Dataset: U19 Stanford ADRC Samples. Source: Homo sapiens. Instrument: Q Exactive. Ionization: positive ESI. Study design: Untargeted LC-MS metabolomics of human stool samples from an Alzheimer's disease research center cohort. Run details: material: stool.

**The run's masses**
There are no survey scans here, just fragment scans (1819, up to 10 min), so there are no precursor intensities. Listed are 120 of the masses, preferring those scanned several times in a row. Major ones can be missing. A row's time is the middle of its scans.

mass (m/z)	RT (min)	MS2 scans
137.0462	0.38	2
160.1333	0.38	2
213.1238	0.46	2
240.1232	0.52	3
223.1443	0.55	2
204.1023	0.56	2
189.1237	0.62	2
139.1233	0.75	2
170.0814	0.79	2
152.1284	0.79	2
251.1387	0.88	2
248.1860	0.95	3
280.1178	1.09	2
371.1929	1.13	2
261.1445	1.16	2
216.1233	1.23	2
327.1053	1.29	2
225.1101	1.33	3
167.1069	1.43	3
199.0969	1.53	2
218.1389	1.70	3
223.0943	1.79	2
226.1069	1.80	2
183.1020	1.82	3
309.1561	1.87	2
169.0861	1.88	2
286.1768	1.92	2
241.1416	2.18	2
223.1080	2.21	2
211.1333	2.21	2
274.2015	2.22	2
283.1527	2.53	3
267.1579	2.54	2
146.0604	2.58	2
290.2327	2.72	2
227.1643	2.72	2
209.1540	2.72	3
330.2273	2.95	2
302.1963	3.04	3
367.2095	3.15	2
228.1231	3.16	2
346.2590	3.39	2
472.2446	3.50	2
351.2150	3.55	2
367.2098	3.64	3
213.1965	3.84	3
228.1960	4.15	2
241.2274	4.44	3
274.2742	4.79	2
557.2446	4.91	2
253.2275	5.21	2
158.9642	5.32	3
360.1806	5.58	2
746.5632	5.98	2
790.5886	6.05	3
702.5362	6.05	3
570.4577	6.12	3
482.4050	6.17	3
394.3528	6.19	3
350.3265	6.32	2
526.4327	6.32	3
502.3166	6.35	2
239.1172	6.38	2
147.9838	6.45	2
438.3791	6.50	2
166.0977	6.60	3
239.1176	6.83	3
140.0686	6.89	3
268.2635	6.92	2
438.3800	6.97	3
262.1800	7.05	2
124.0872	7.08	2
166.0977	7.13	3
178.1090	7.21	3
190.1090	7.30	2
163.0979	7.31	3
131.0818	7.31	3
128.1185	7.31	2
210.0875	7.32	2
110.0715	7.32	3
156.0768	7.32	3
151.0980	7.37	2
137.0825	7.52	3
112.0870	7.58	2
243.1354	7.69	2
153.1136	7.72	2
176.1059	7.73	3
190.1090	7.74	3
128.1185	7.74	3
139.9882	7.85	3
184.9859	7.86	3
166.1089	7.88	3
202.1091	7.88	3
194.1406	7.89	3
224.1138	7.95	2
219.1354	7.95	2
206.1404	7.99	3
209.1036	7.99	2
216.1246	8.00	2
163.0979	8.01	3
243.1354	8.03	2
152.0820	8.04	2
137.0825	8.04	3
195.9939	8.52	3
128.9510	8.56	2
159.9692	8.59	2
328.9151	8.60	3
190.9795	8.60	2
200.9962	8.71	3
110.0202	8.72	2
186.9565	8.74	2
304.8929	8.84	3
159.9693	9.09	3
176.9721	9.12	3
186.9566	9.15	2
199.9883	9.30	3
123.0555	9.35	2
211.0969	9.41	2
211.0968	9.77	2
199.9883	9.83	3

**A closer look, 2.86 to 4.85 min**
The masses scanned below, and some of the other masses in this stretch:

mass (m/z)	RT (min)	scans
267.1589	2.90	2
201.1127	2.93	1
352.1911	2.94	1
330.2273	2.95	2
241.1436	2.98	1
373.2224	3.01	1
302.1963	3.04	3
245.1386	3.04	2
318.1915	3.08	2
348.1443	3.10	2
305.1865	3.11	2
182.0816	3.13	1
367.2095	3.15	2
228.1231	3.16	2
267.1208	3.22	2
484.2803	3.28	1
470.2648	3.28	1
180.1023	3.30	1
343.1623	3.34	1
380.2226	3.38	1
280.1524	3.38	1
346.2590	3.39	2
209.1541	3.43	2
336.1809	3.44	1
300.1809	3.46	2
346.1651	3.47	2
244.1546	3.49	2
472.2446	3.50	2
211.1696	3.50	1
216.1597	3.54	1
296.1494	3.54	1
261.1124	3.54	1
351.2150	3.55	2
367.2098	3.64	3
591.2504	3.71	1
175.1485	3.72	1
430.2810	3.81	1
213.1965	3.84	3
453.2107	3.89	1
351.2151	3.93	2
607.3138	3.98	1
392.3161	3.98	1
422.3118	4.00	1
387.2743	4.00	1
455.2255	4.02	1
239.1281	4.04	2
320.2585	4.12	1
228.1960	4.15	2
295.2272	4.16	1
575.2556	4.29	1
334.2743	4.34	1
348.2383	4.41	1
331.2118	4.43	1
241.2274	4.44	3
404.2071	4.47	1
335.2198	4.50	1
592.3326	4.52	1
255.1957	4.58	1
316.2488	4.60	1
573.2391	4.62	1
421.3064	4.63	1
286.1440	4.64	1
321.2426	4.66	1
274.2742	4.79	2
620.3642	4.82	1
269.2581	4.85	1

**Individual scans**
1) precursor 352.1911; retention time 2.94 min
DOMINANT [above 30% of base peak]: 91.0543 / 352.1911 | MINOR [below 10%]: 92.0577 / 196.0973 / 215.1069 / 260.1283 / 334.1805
Ion formula C22H26NO3+; adduct and structure open. Class: Piperidines.
Annotated peaks:
- m/z 91.0543 C7H7+
- m/z 196.0973 C10H14NO3+ loss of C12H12
- m/z 215.1069 C14H15O2+ loss of C8H11NO
- m/z 260.1283 C15H18NO3+ loss of C7H8
- m/z 334.1805 C22H24NO2+ loss of H2O
- m/z 352.1911 C22H26NO3+ (precursor)

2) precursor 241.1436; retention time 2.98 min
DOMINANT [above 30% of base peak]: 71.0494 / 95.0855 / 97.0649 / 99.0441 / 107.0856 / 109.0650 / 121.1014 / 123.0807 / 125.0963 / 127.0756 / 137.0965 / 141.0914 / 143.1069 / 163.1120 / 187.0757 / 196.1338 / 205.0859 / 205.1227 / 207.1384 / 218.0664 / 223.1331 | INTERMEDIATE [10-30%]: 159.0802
Ion formula C13H21O4+; adduct and structure open.
Candidates for C13H20O4 [M+H]+, with the chance of each:
- CC(=O)C=CC1(O)C2(C)COC1(C)CC(O)C2: 0.08
- 6,6-dimethylundecane-2,5,7,10-tetrone, CC(=O)CCC(=O)C(C)(C)C(=O)CCC(C)=O (in silico): 0.03
- other: 0.89
Annotated peaks:
- m/z 71.0494 C4H7O+ loss of C9H14O3
- m/z 95.0855 C7H11+ loss of C6H10O4
- m/z 97.0649 C6H9O+ loss of C7H12O3
- m/z 99.0441 C5H7O2+ loss of C8H14O2
- m/z 107.0856 C8H11+ loss of C5H10O4
- m/z 109.0650 C7H9O+ loss of C6H12O3
- m/z 121.1014 C9H13+ loss of C4H8O4
- m/z 123.0807 C8H11O+ loss of C5H10O3
- m/z 125.0963 C8H13O+ loss of C5H8O3
- m/z 127.0756 C7H11O2+ loss of C6H10O2
- m/z 137.0965 C9H13O+ loss of C4H8O3
- m/z 141.0914 C8H13O2+ loss of C5H8O2
- m/z 143.1069 C8H15O2+ loss of C5H6O2
- m/z 159.0802 C11H11O+
- m/z 163.1120 C11H15O+ loss of C2H6O3
- m/z 205.1227 C13H17O2+ loss of 2 H2O
- m/z 223.1331 C13H19O3+ loss of H2O

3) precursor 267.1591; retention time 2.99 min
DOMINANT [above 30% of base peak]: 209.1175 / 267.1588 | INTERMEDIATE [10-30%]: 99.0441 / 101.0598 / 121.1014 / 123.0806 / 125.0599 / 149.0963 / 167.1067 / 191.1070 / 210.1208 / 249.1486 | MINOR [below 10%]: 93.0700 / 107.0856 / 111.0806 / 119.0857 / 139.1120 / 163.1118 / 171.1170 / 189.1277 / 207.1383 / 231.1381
Ion formula C15H23O4+; adduct and structure open.
Annotated peaks:
- m/z 93.0700 C7H9+ loss of C8H14O4
- m/z 99.0441 C5H7O2+ loss of C10H16O2
- m/z 101.0598 C5H9O2+ loss of C10H14O2
- m/z 107.0856 C8H11+ loss of C7H12O4
- m/z 111.0806 C7H11O+ loss of C8H12O3
- m/z 119.0857 C9H11+ loss of C6H12O4
- m/z 121.1014 C9H13+ loss of C6H10O4
- m/z 123.0806 C8H11O+ loss of C7H12O3
- m/z 125.0599 C7H9O2+ loss of C8H14O2
- m/z 139.1120 C9H15O+ loss of C6H8O3
- m/z 149.0963 C10H13O+ loss of C5H10O3
- m/z 163.1118 C11H15O+ loss of C4H8O3
- m/z 167.1067 C10H15O2+ loss of C5H8O2
- m/z 171.1170 C13H15+
- m/z 189.1277 C13H17O+ loss of C2H6O3
- m/z 191.1070 C12H15O2+ loss of C3H8O2
- m/z 207.1383 C13H19O2+ loss of C2H4O2
- m/z 209.1175 C12H17O3+ loss of C3H6O
- m/z 231.1381 C15H19O2+ loss of 2 H2O
- m/z 249.1486 C15H21O3+ loss of H2O
- m/z 267.1588 C15H23O4+ (precursor)

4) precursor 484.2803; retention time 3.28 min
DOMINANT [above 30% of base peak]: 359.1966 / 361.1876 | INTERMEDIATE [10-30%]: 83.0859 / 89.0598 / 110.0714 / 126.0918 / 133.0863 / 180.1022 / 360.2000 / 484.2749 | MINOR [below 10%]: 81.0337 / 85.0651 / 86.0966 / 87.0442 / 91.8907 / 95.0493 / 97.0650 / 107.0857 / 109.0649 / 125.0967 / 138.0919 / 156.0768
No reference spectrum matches. No confident formula. Fragments with one fitting formula: 156.0768 C6H10N3O2+, 138.0919 C8H12NO+, 133.0863 C6H13O3+, 126.0918 C7H12NO+, 125.0967 C8H13O+, 110.0714 C5H8N3+, 109.0649 C7H9O+, 107.0857 C8H11+, 97.0650 C6H9O+, 95.0493 C6H7O+, 89.0598 C4H9O2+, 87.0442 C4H7O2+, 86.0966 C5H12N+, 85.0651 C5H9O+, 83.0859 C6H11+, 81.0337 C5H5O+. Often a marker: 133.0863 (polyethylene glycol unit), 89.0598 (polyethylene glycol unit); isomers are possible.

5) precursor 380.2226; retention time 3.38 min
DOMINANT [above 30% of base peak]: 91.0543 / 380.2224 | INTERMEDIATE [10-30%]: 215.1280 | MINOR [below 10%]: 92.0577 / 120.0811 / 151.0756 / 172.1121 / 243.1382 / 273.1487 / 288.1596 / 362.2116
Ion formula C24H30NO3+; adduct and structure open. Class: Piperidines.
Annotated peaks:
- m/z 91.0543 C7H7+
- m/z 120.0811 C8H10N+
- m/z 151.0756 C9H11O2+
- m/z 172.1121 C12H14N+
- m/z 243.1382 C16H19O2+ loss of C8H11NO
- m/z 273.1487 C17H21O3+ loss of C7H9N
- m/z 288.1596 C17H22NO3+ loss of C7H8
- m/z 362.2116 C24H28NO2+ loss of H2O
- m/z 380.2224 C24H30NO3+ (precursor)

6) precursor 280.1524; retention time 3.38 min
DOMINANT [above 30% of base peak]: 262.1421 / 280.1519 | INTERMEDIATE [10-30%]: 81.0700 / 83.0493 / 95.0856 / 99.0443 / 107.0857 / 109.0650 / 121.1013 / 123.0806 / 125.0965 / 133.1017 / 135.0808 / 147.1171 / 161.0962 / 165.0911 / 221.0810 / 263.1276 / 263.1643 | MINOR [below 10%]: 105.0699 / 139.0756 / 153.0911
Ion formula C13H23NNaO4+; adduct and structure open. This ion alone may not settle the call.
Annotated peaks:
- m/z 81.0700 C6H9+ loss of C7H14NNaO4
- m/z 83.0493 C5H7O+ loss of C8H16NNaO3
- m/z 95.0856 C7H11+ loss of C6H12NNaO4
- m/z 99.0443 C5H7O2+ loss of C8H16NNaO2
- m/z 105.0699 C8H9+
- m/z 107.0857 C8H11+ loss of C5H12NNaO4
- m/z 109.0650 C7H9O+ loss of C6H14NNaO3
- m/z 121.1013 C9H13+ loss of C4H10NNaO4
- m/z 123.0806 C8H11O+ loss of C5H12NNaO3
- m/z 125.0965 C8H13O+ loss of C5H10NNaO3
- m/z 133.1017 C10H13+
- m/z 135.0808 C9H11O+
- m/z 139.0756 C8H11O2+ loss of C5H12NNaO2
- m/z 147.1171 C11H15+
- m/z 153.0911 C9H13O2+ loss of C4H10NNaO2
- m/z 161.0962 C11H13O+
- m/z 165.0911 C10H13O2+
- m/z 262.1421 C13H21NNaO3+ loss of H2O
- m/z 280.1519 C13H23NNaO4+ (precursor)

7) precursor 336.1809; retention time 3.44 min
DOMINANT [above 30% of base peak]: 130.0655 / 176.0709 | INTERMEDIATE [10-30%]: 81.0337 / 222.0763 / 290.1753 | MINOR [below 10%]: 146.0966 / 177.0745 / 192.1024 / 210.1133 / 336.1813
Likely formula C18H25NO5 ([M+H]+, ion C18H26NO5+). Class: Carboxylic acids and derivatives.
Candidates for C18H25NO5 [M+H]+, with the chance of each:
- CCCCCC(=O)CC(NC(Cc1ccccc1)C(=O)O)C(=O)O (in silico): 0.17
- other: 0.83
Annotated peaks:
- m/z 81.0337 C5H5O+
- m/z 130.0655 C9H8N+
- m/z 146.0966 C10H12N+ loss of C8H14O5
- m/z 176.0709 C10H10NO2+ loss of C8H16O3
- m/z 192.1024 C11H14NO2+ loss of C7H12O3
- m/z 210.1133 C11H16NO3+ loss of C7H10O2
- m/z 222.0763 C11H12NO4+ loss of C7H14O
- m/z 290.1753 C17H24NO3+ loss of CH2O2
- m/z 336.1813 C18H26NO5+ (precursor)

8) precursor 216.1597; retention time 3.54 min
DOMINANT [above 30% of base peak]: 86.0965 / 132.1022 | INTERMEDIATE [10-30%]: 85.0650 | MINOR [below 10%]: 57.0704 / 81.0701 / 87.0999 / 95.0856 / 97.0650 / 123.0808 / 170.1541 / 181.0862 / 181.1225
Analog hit: Leu-C7:0 | CCCCCCC(=O)NC(CC(C)C)C(=O)O | [M+H]+ | delta -28.0313 | -C2H4. 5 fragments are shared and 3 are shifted. Likely C11H21NO3, observed as [M+H]+. The link is tentative.
Annotated peaks:
- m/z 57.0704 C4H9+ loss of C7H13NO3
- m/z 85.0650 C5H9O+ loss of C6H13NO2
- m/z 86.0965 C5H12N+ loss of C6H10O3
- m/z 95.0856 C7H11+ loss of C4H11NO3
- m/z 132.1022 C6H14NO2+ loss of C5H8O
- m/z 170.1541 C10H20NO+ loss of CH2O2

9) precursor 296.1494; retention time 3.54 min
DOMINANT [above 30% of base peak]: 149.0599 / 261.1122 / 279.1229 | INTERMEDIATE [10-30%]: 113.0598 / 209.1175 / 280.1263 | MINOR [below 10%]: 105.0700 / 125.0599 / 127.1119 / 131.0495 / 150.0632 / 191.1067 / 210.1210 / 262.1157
Likely formula C15H18O5 ([M+NH4]+, ion C15H22NO5+).
Annotated peaks:
- m/z 105.0700 C8H9+ loss of C7H13NO5
- m/z 113.0598 C6H9O2+ loss of C9H13NO3
- m/z 125.0599 C7H9O2+ loss of C8H13NO3
- m/z 127.1119 C8H15O+ loss of C7H7NO4
- m/z 131.0495 C9H7O+ loss of C6H15NO4
- m/z 149.0599 C9H9O2+ loss of C6H13NO3
- m/z 191.1067 C12H15O2+ loss of C3H7NO3
- m/z 209.1175 C12H17O3+ loss of C3H5NO2
- m/z 261.1122 C15H17O4+ loss of H2O + NH3
- m/z 279.1229 C15H19O5+ loss of NH3

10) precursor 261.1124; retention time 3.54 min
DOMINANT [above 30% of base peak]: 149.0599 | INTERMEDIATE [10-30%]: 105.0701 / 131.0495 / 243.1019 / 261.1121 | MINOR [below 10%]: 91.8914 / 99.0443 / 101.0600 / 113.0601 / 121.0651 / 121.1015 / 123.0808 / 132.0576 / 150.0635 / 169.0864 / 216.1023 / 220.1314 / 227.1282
Comes out with scan 9, and the two masses fit one molecule, C15H18O5, as [M+NH4]+ there and [M+H-H2O]+ here. The ion is then C15H17O4+.
Annotated peaks:
- m/z 99.0443 C5H7O2+ loss of C10H10O2
- m/z 101.0600 C5H9O2+ loss of C10H8O2
- m/z 105.0701 C8H9+ loss of C7H8O4
- m/z 113.0601 C6H9O2+ loss of C9H8O2
- m/z 121.0651 C8H9O+ loss of C7H8O3
- m/z 121.1015 C9H13+ loss of C6H4O4
- m/z 123.0808 C8H11O+ loss of C7H6O3
- m/z 131.0495 C9H7O+ loss of C6H10O3
- m/z 149.0599 C9H9O2+ loss of C6H8O2
- m/z 169.0864 C9H13O3+ loss of C6H4O
- m/z 243.1019 C15H15O3+ loss of H2O
- m/z 261.1121 C15H17O4+ (precursor)

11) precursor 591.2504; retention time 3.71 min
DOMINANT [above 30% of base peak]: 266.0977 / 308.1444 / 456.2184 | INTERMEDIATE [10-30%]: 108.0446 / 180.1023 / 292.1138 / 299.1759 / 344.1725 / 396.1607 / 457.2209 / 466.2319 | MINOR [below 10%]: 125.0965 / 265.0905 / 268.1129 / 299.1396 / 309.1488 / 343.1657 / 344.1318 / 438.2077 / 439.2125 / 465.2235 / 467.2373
Likely formula C33H35FN2O7 ([M+H]+, ion C33H36FN2O7+). Class: Pyrroles.
Annotated peaks:
- m/z 108.0446 C6H6NO+
- m/z 125.0965 C8H13O+
- m/z 180.1023 C10H14NO2+
- m/z 292.1138 C19H15FNO+
- m/z 344.1725 C19H24N2O4+•
- m/z 465.2235 C32H30FO2+ loss of CH6N2O5
- m/z 466.2319 C32H31FO2+•
- m/z 467.2373 C32H32FO2+ loss of CH4N2O5

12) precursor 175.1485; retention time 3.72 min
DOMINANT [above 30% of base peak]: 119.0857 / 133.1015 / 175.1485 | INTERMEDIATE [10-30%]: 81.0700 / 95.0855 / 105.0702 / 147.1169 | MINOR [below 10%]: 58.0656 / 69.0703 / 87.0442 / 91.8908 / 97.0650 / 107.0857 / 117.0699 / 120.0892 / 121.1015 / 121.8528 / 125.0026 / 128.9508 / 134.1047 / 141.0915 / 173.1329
Ion formula C13H19+; adduct and structure open.
Candidates for C13H20O [M+H-H2O]+, with the chance of each:
- 2,5,5-trimethyl-1,3,6,7-tetrahydronaphthalen-2-ol, CC1(O)CC=C2C(=CCCC2(C)C)C1: 0.12
- CC1=CC2=CC(O)CC(C)(C)C2CC1 (in silico): 0.03
- other: 0.85
Annotated peaks:
- m/z 69.0703 C5H9+ loss of C8H10
- m/z 81.0700 C6H9+ loss of C7H10
- m/z 95.0855 C7H11+ loss of C6H8
- m/z 105.0702 C8H9+ loss of C5H10
- m/z 107.0857 C8H11+ loss of C5H8
- m/z 117.0699 C9H9+ loss of C4H10
- m/z 119.0857 C9H11+ loss of C4H8
- m/z 121.1015 C9H13+ loss of C4H6
- m/z 133.1015 C10H13+ loss of C3H6
- m/z 147.1169 C11H15+ loss of C2H4
- m/z 175.1485 C13H19+ (precursor)

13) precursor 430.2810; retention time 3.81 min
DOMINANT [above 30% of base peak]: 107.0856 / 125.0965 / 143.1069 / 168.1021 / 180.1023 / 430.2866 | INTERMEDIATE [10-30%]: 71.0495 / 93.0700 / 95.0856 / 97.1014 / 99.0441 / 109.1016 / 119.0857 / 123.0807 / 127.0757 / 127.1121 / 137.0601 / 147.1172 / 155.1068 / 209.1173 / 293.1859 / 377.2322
Ion formula C22H40NO7+; adduct and structure open.
Annotated peaks:
- m/z 71.0495 C4H7O+
- m/z 93.0700 C7H9+
- m/z 95.0856 C7H11+
- m/z 97.1014 C7H13+
- m/z 99.0441 C5H7O2+
- m/z 107.0856 C8H11+
- m/z 109.1016 C8H13+
- m/z 119.0857 C9H11+
- m/z 123.0807 C8H11O+
- m/z 125.0965 C8H13O+
- m/z 127.0757 C7H11O2+
- m/z 127.1121 C8H15O+
- m/z 137.0601 C8H9O2+
- m/z 143.1069 C8H15O2+
- m/z 147.1172 C11H15+
- m/z 155.1068 C9H15O2+
- m/z 168.1021 C9H14NO2+
- m/z 180.1023 C10H14NO2+
- m/z 209.1173 C12H17O3+
- m/z 377.2322 C22H33O5+ loss of 2 H2O + NH3

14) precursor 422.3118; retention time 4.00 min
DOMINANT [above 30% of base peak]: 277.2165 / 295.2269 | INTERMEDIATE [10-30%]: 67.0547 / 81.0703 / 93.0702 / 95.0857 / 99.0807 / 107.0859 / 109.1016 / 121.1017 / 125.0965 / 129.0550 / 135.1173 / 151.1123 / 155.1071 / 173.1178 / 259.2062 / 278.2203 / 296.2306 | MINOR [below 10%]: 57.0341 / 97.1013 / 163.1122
Likely the lipid MG 18:1;O3 (C21H40O7, [M+NH4]+).
Annotated peaks:
- m/z 57.0341 C3H5O+
- m/z 67.0547 C5H7+
- m/z 81.0703 C6H9+
- m/z 93.0702 C7H9+
- m/z 95.0857 C7H11+
- m/z 97.1013 C7H13+
- m/z 99.0807 C6H11O+
- m/z 107.0859 C8H11+
- m/z 109.1016 C8H13+
- m/z 121.1017 C9H13+
- m/z 125.0965 C8H13O+
- m/z 129.0550 C6H9O3+
- m/z 135.1173 C10H15+
- m/z 151.1123 C10H15O+
- m/z 155.1071 C9H15O2+
- m/z 163.1122 C11H15O+
- m/z 173.1178 C9H17O3+
- m/z 259.2062 C18H27O+
- m/z 277.2165 C18H29O2+
- m/z 295.2269 C18H31O3+

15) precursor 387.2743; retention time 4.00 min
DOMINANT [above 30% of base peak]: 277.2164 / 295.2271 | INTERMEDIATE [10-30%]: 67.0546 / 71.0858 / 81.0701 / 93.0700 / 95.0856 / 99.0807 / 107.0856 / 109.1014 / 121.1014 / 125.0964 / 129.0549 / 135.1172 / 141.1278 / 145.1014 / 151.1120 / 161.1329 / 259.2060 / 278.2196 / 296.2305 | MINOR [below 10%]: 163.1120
Appears at about the same time as scan 14, and the two masses fit one molecule, C21H40O7, as [M+NH4]+ there and [M+H-H2O]+ here. The ion is then C21H39O6+.
Annotated peaks:
- m/z 67.0546 C5H7+
- m/z 71.0858 C5H11+
- m/z 81.0701 C6H9+
- m/z 93.0700 C7H9+
- m/z 95.0856 C7H11+
- m/z 99.0807 C6H11O+
- m/z 107.0856 C8H11+
- m/z 109.1014 C8H13+
- m/z 121.1014 C9H13+
- m/z 125.0964 C8H13O+
- m/z 129.0549 C6H9O3+
- m/z 135.1172 C10H15+
- m/z 141.1278 C9H17O+
- m/z 145.1014 C11H13+
- m/z 151.1120 C10H15O+
- m/z 161.1329 C12H17+
- m/z 163.1120 C11H15O+
- m/z 259.2060 C18H27O+
- m/z 277.2164 C18H29O2+
- m/z 295.2271 C18H31O3+ loss of C3H8O3

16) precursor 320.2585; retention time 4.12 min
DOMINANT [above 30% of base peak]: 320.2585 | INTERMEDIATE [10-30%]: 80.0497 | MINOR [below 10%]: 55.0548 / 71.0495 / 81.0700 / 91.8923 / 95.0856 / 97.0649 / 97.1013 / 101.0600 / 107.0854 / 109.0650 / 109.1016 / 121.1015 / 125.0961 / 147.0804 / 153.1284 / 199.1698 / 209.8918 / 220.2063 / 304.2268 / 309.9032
Ion formula C20H34NO2+; adduct and structure open.
Candidates for C20H34NO2 [M]+, with the chance of each:
- 15-pyridin-1-ium-1-ylpentadecanoic acid, O=C(O)CCCCCCCCCCCCCC[n+]1ccccc1: 0.42
- 2-pyridin-1-ium-1-ylpentadecanoic acid, CCCCCCCCCCCCCC(C(=O)O)[n+]1ccccc1: 0.03
- other: 0.55
Annotated peaks:
- m/z 55.0548 C4H7+
- m/z 71.0495 C4H7O+
- m/z 80.0497 C5H6N+
- m/z 81.0700 C6H9+
- m/z 95.0856 C7H11+
- m/z 97.0649 C6H9O+
- m/z 97.1013 C7H13+
- m/z 101.0600 C5H9O2+
- m/z 107.0854 C8H11+
- m/z 109.0650 C7H9O+
- m/z 109.1016 C8H13+
- m/z 121.1015 C9H13+ loss of C11H21NO2
- m/z 125.0961 C8H13O+ loss of C12H21NO
- m/z 147.0804 C10H11O+ loss of C10H23NO
- m/z 153.1284 C10H17O+ loss of C10H17NO
- m/z 199.1698 C12H23O2+ loss of C8H11N
- m/z 220.2063 C15H26N+ loss of C5H8O2
- m/z 304.2268 C19H30NO2+ loss of CH4
- m/z 320.2585 C20H34NO2+ (precursor)

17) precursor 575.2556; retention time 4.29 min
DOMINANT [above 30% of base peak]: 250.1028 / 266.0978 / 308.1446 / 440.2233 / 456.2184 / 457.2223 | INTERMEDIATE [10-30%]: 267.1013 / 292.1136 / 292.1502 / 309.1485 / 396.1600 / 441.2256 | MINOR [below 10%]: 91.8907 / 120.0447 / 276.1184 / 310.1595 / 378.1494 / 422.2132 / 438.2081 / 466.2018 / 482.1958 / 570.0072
Tentatively CC(C)c1c(C(=O)N(O)c2ccccc2)c(-c2ccccc2)c(-c2ccc(F)cc2)n1CCC(O)CC(O)CC(=O)O or a related isomer (C33H35FN2O6, [M+H]+). Class: Pyrroles.
Annotated peaks:
- m/z 120.0447 C7H6NO+
- m/z 250.1028 C17H13FN+
- m/z 276.1184 C19H15FN+
- m/z 292.1502 C20H19FN+
- m/z 482.1958 C30H28NO5+ loss of C3H8FNO

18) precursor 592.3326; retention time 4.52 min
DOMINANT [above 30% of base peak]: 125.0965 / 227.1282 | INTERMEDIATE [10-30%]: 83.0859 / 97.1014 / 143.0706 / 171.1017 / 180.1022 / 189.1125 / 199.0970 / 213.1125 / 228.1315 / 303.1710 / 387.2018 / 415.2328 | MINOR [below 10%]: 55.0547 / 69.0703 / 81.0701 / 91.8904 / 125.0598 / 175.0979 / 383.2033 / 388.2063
Ion formula C28H50NO12+; adduct and structure open.
Annotated peaks:
- m/z 55.0547 C4H7+
- m/z 69.0703 C5H9+
- m/z 81.0701 C6H9+
- m/z 83.0859 C6H11+
- m/z 97.1014 C7H13+
- m/z 125.0598 C7H9O2+
- m/z 125.0965 C8H13O+
- m/z 143.0706 C7H11O3+
- m/z 171.1017 C9H15O3+
- m/z 180.1022 C10H14NO2+
- m/z 189.1125 C9H17O4+
- m/z 199.0970 C10H15O4+
- m/z 213.1125 C11H17O4+
- m/z 227.1282 C12H19O4+
- m/z 387.2018 C19H31O8+
- m/z 415.2328 C21H35O8+ loss of C7H15NO4

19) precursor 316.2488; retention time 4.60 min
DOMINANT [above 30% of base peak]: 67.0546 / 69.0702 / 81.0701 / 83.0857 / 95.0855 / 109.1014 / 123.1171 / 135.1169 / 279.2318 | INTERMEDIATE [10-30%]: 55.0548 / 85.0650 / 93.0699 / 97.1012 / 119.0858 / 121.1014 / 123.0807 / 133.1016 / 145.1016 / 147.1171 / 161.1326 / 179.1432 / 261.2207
Likely formula C17H30O4 ([M+NH4]+, ion C17H34NO4+).
Annotated peaks:
- m/z 55.0548 C4H7+
- m/z 67.0546 C5H7+
- m/z 69.0702 C5H9+
- m/z 81.0701 C6H9+
- m/z 83.0857 C6H11+
- m/z 85.0650 C5H9O+
- m/z 93.0699 C7H9+
- m/z 95.0855 C7H11+
- m/z 97.1012 C7H13+
- m/z 109.1014 C8H13+
- m/z 119.0858 C9H11+
- m/z 121.1014 C9H13+
- m/z 123.0807 C8H11O+
- m/z 123.1171 C9H15+ loss of C8H19NO4
- m/z 133.1016 C10H13+
- m/z 135.1169 C10H15+
- m/z 145.1016 C11H13+
- m/z 147.1171 C11H15+
- m/z 161.1326 C12H17+

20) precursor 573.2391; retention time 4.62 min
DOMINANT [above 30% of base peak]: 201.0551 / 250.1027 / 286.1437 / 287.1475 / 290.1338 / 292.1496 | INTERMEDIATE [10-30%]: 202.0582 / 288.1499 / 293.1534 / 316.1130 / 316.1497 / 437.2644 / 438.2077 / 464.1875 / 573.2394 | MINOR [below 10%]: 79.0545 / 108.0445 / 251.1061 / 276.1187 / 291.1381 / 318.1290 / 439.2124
Likely formula C33H33FN2O6 ([M+H]+, ion C33H34FN2O6+).
Candidates for C33H33FN2O6 [M+H]+, with the chance of each:
- CC(C)c1c(C(=O)Nc2ccc(O)cc2)c(-c2ccccc2)c(-c2ccc(F)cc2)n1CCC(O)CC(=O)CC(=O)O (in silico): 0.07
- CC(C)c1c(C(=O)Nc2ccccc2O)c(-c2ccccc2)c(-c2ccc(F)cc2)n1CCC(=O)CC(O)CC(=O)O (in silico): 0.03
- other: 0.90
Annotated peaks:
- m/z 79.0545 C6H7+
- m/z 108.0445 C6H6NO+
- m/z 201.0551 C12H9O3+
- m/z 202.0582 C7H10N2O5+•
- m/z 250.1027 C17H13FN+
- m/z 276.1187 C19H15FN+
- m/z 286.1437 C17H20NO3+
- m/z 290.1338 C20H17FN+
- m/z 292.1496 C20H19FN+
- m/z 316.1497 C22H19FN+
- m/z 437.2644 C32H34F+ loss of CN2O6
- m/z 573.2394 C33H34FN2O6+ (precursor)

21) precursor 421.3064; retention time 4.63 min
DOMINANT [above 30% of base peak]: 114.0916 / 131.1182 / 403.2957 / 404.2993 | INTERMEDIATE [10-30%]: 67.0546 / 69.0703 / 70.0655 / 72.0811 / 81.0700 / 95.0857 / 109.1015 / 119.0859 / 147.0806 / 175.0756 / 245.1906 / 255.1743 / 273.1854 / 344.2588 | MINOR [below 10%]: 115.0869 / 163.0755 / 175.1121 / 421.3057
Likely formula C24H40N2O4 ([M+H]+, ion C24H41N2O4+).
Annotated peaks:
- m/z 67.0546 C5H7+
- m/z 69.0703 C5H9+
- m/z 70.0655 C4H8N+
- m/z 72.0811 C4H10N+
- m/z 81.0700 C6H9+
- m/z 95.0857 C7H11+
- m/z 109.1015 C8H13+
- m/z 114.0916 C6H12NO+
- m/z 115.0869 C5H11N2O+
- m/z 119.0859 C9H11+
- m/z 131.1182 C6H15N2O+
- m/z 147.0806 C10H11O+
- m/z 163.0755 C10H11O2+
- m/z 175.0756 C11H11O2+
- m/z 175.1121 C12H15O+
- m/z 245.1906 C17H25O+ loss of C7H16N2O3
- m/z 273.1854 C18H25O2+ loss of C6H16N2O2
- m/z 344.2588 C22H34NO2+ loss of C2H7NO2
- m/z 403.2957 C24H39N2O3+ loss of H2O
- m/z 421.3057 C24H41N2O4+ (precursor)

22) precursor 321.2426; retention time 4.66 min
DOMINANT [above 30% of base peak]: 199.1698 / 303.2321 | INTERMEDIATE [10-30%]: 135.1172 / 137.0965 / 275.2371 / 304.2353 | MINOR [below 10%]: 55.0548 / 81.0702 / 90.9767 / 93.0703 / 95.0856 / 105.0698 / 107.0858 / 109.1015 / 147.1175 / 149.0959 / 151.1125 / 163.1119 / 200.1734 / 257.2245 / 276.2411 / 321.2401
Ion formula C20H33O3+; adduct and structure open.
Annotated peaks:
- m/z 55.0548 C4H7+
- m/z 81.0702 C6H9+
- m/z 93.0703 C7H9+
- m/z 95.0856 C7H11+
- m/z 105.0698 C8H9+
- m/z 107.0858 C8H11+
- m/z 109.1015 C8H13+
- m/z 135.1172 C10H15+ loss of C10H18O3
- m/z 137.0965 C9H13O+ loss of C11H20O2
- m/z 147.1175 C11H15+ loss of C9H18O3
- m/z 149.0959 C10H13O+ loss of C10H20O2
- m/z 151.1125 C10H15O+ loss of C10H18O2
- m/z 163.1119 C11H15O+ loss of C9H18O2
- m/z 199.1698 C12H23O2+ loss of C8H10O
- m/z 275.2371 C19H31O+ loss of CH2O2
- m/z 303.2321 C20H31O2+ loss of H2O
- m/z 321.2401 C20H33O3+ (precursor)

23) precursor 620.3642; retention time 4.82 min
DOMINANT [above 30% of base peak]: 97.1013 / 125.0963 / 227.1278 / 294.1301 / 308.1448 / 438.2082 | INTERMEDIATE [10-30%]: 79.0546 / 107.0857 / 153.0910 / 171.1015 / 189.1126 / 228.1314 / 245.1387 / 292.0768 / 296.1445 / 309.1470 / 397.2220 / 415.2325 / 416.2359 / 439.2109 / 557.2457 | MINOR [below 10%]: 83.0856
Ion formula C30H54NO12+; adduct and structure open.
Annotated peaks:
- m/z 79.0546 C6H7+
- m/z 83.0856 C6H11+
- m/z 97.1013 C7H13+
- m/z 107.0857 C8H11+
- m/z 125.0963 C8H13O+
- m/z 153.0910 C9H13O2+
- m/z 171.1015 C9H15O3+
- m/z 189.1126 C9H17O4+
- m/z 227.1278 C12H19O4+
- m/z 245.1387 C12H21O5+
- m/z 296.1445 C22H18N+
- m/z 308.1448 C23H18N+
- m/z 397.2220 C21H33O7+
- m/z 415.2325 C21H35O8+

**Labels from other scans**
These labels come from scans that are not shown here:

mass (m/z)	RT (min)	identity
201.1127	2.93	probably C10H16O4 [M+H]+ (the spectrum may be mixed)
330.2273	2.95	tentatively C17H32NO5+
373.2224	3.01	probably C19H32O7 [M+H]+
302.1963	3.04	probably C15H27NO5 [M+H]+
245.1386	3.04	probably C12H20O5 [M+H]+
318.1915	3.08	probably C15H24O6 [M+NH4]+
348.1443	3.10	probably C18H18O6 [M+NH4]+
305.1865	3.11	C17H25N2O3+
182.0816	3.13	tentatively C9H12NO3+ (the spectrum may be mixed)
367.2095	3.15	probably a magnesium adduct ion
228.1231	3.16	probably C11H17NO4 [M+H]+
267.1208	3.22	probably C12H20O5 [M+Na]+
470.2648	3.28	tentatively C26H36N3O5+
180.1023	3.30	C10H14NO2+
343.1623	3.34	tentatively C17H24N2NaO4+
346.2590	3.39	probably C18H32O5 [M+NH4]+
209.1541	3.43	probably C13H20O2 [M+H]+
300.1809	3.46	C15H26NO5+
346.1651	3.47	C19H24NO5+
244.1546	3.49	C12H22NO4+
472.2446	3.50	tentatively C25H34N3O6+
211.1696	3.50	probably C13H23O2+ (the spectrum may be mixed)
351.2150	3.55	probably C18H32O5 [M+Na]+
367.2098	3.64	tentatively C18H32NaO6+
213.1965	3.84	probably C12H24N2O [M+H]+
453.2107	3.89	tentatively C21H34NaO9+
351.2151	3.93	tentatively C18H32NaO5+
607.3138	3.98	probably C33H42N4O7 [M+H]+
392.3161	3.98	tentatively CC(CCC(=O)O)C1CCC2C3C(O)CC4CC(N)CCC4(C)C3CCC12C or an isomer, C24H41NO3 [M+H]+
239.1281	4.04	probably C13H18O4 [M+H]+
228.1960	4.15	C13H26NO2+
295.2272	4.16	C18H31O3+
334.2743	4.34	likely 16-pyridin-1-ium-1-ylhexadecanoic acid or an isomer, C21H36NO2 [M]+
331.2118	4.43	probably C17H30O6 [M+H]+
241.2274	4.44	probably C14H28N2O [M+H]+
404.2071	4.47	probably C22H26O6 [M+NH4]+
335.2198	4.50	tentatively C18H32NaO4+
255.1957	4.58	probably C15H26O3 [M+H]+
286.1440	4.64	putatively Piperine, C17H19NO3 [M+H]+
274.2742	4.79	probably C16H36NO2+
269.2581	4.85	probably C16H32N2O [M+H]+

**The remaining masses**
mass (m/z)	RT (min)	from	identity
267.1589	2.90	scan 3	C15H23O4+
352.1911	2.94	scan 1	C22H26NO3+
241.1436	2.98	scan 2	C13H21O4+
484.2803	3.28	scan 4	not assigned
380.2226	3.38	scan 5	C24H30NO3+
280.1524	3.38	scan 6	probably C13H23NNaO4+
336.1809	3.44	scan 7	probably C18H25NO5 [M+H]+
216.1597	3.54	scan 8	probably C11H21NO3 [M+H]+
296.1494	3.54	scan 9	probably C15H18O5 [M+NH4]+
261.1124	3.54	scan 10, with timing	probably [M+H-H2O]+ of the molecule that gives 296.1494 (C15H18O5)
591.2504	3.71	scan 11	probably C33H35FN2O7 [M+H]+
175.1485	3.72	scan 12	C13H19+
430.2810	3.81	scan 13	C22H40NO7+
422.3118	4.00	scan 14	likely MG 18:1;O3, C21H40O7 [M+NH4]+
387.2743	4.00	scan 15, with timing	probably [M+H-H2O]+ of the molecule that gives 422.3118 (likely MG 18:1;O3)
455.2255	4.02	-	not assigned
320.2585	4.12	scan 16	C20H34NO2+
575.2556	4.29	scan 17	tentatively CC(C)c1c(C(=O)N(O)c2ccccc2)c(-c2ccccc2)c(-c2ccc(F)cc2)n1CCC(O)CC(O)CC(=O)O or an isomer, C33H35FN2O6 [M+H]+
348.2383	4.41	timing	probably [M+NH4]+ of the molecule that gives 331.2118 (C17H30O6)
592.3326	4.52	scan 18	C28H50NO12+
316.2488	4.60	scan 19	probably C17H30O4 [M+NH4]+
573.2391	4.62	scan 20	probably C33H33FN2O6 [M+H]+
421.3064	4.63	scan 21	probably C24H40N2O4 [M+H]+
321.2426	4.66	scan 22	C20H33O3+
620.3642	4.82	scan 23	C30H54NO12+

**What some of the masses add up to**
- At 3.54 min, 2 masses probably come from one molecule, C15H18O5: 296.1494 [M+NH4]+ and 261.1124 [M+H-H2O]+.
- At 4.00 min, 2 masses probably come from one molecule, likely MG 18:1;O3 (C21H40O7): 422.3118 [M+NH4]+ and 387.2743 [M+H-H2O]+.
- At 4.43 min, 2 masses probably come from one molecule, C17H30O6: 331.2118 [M+H]+ and 348.2383 [M+NH4]+.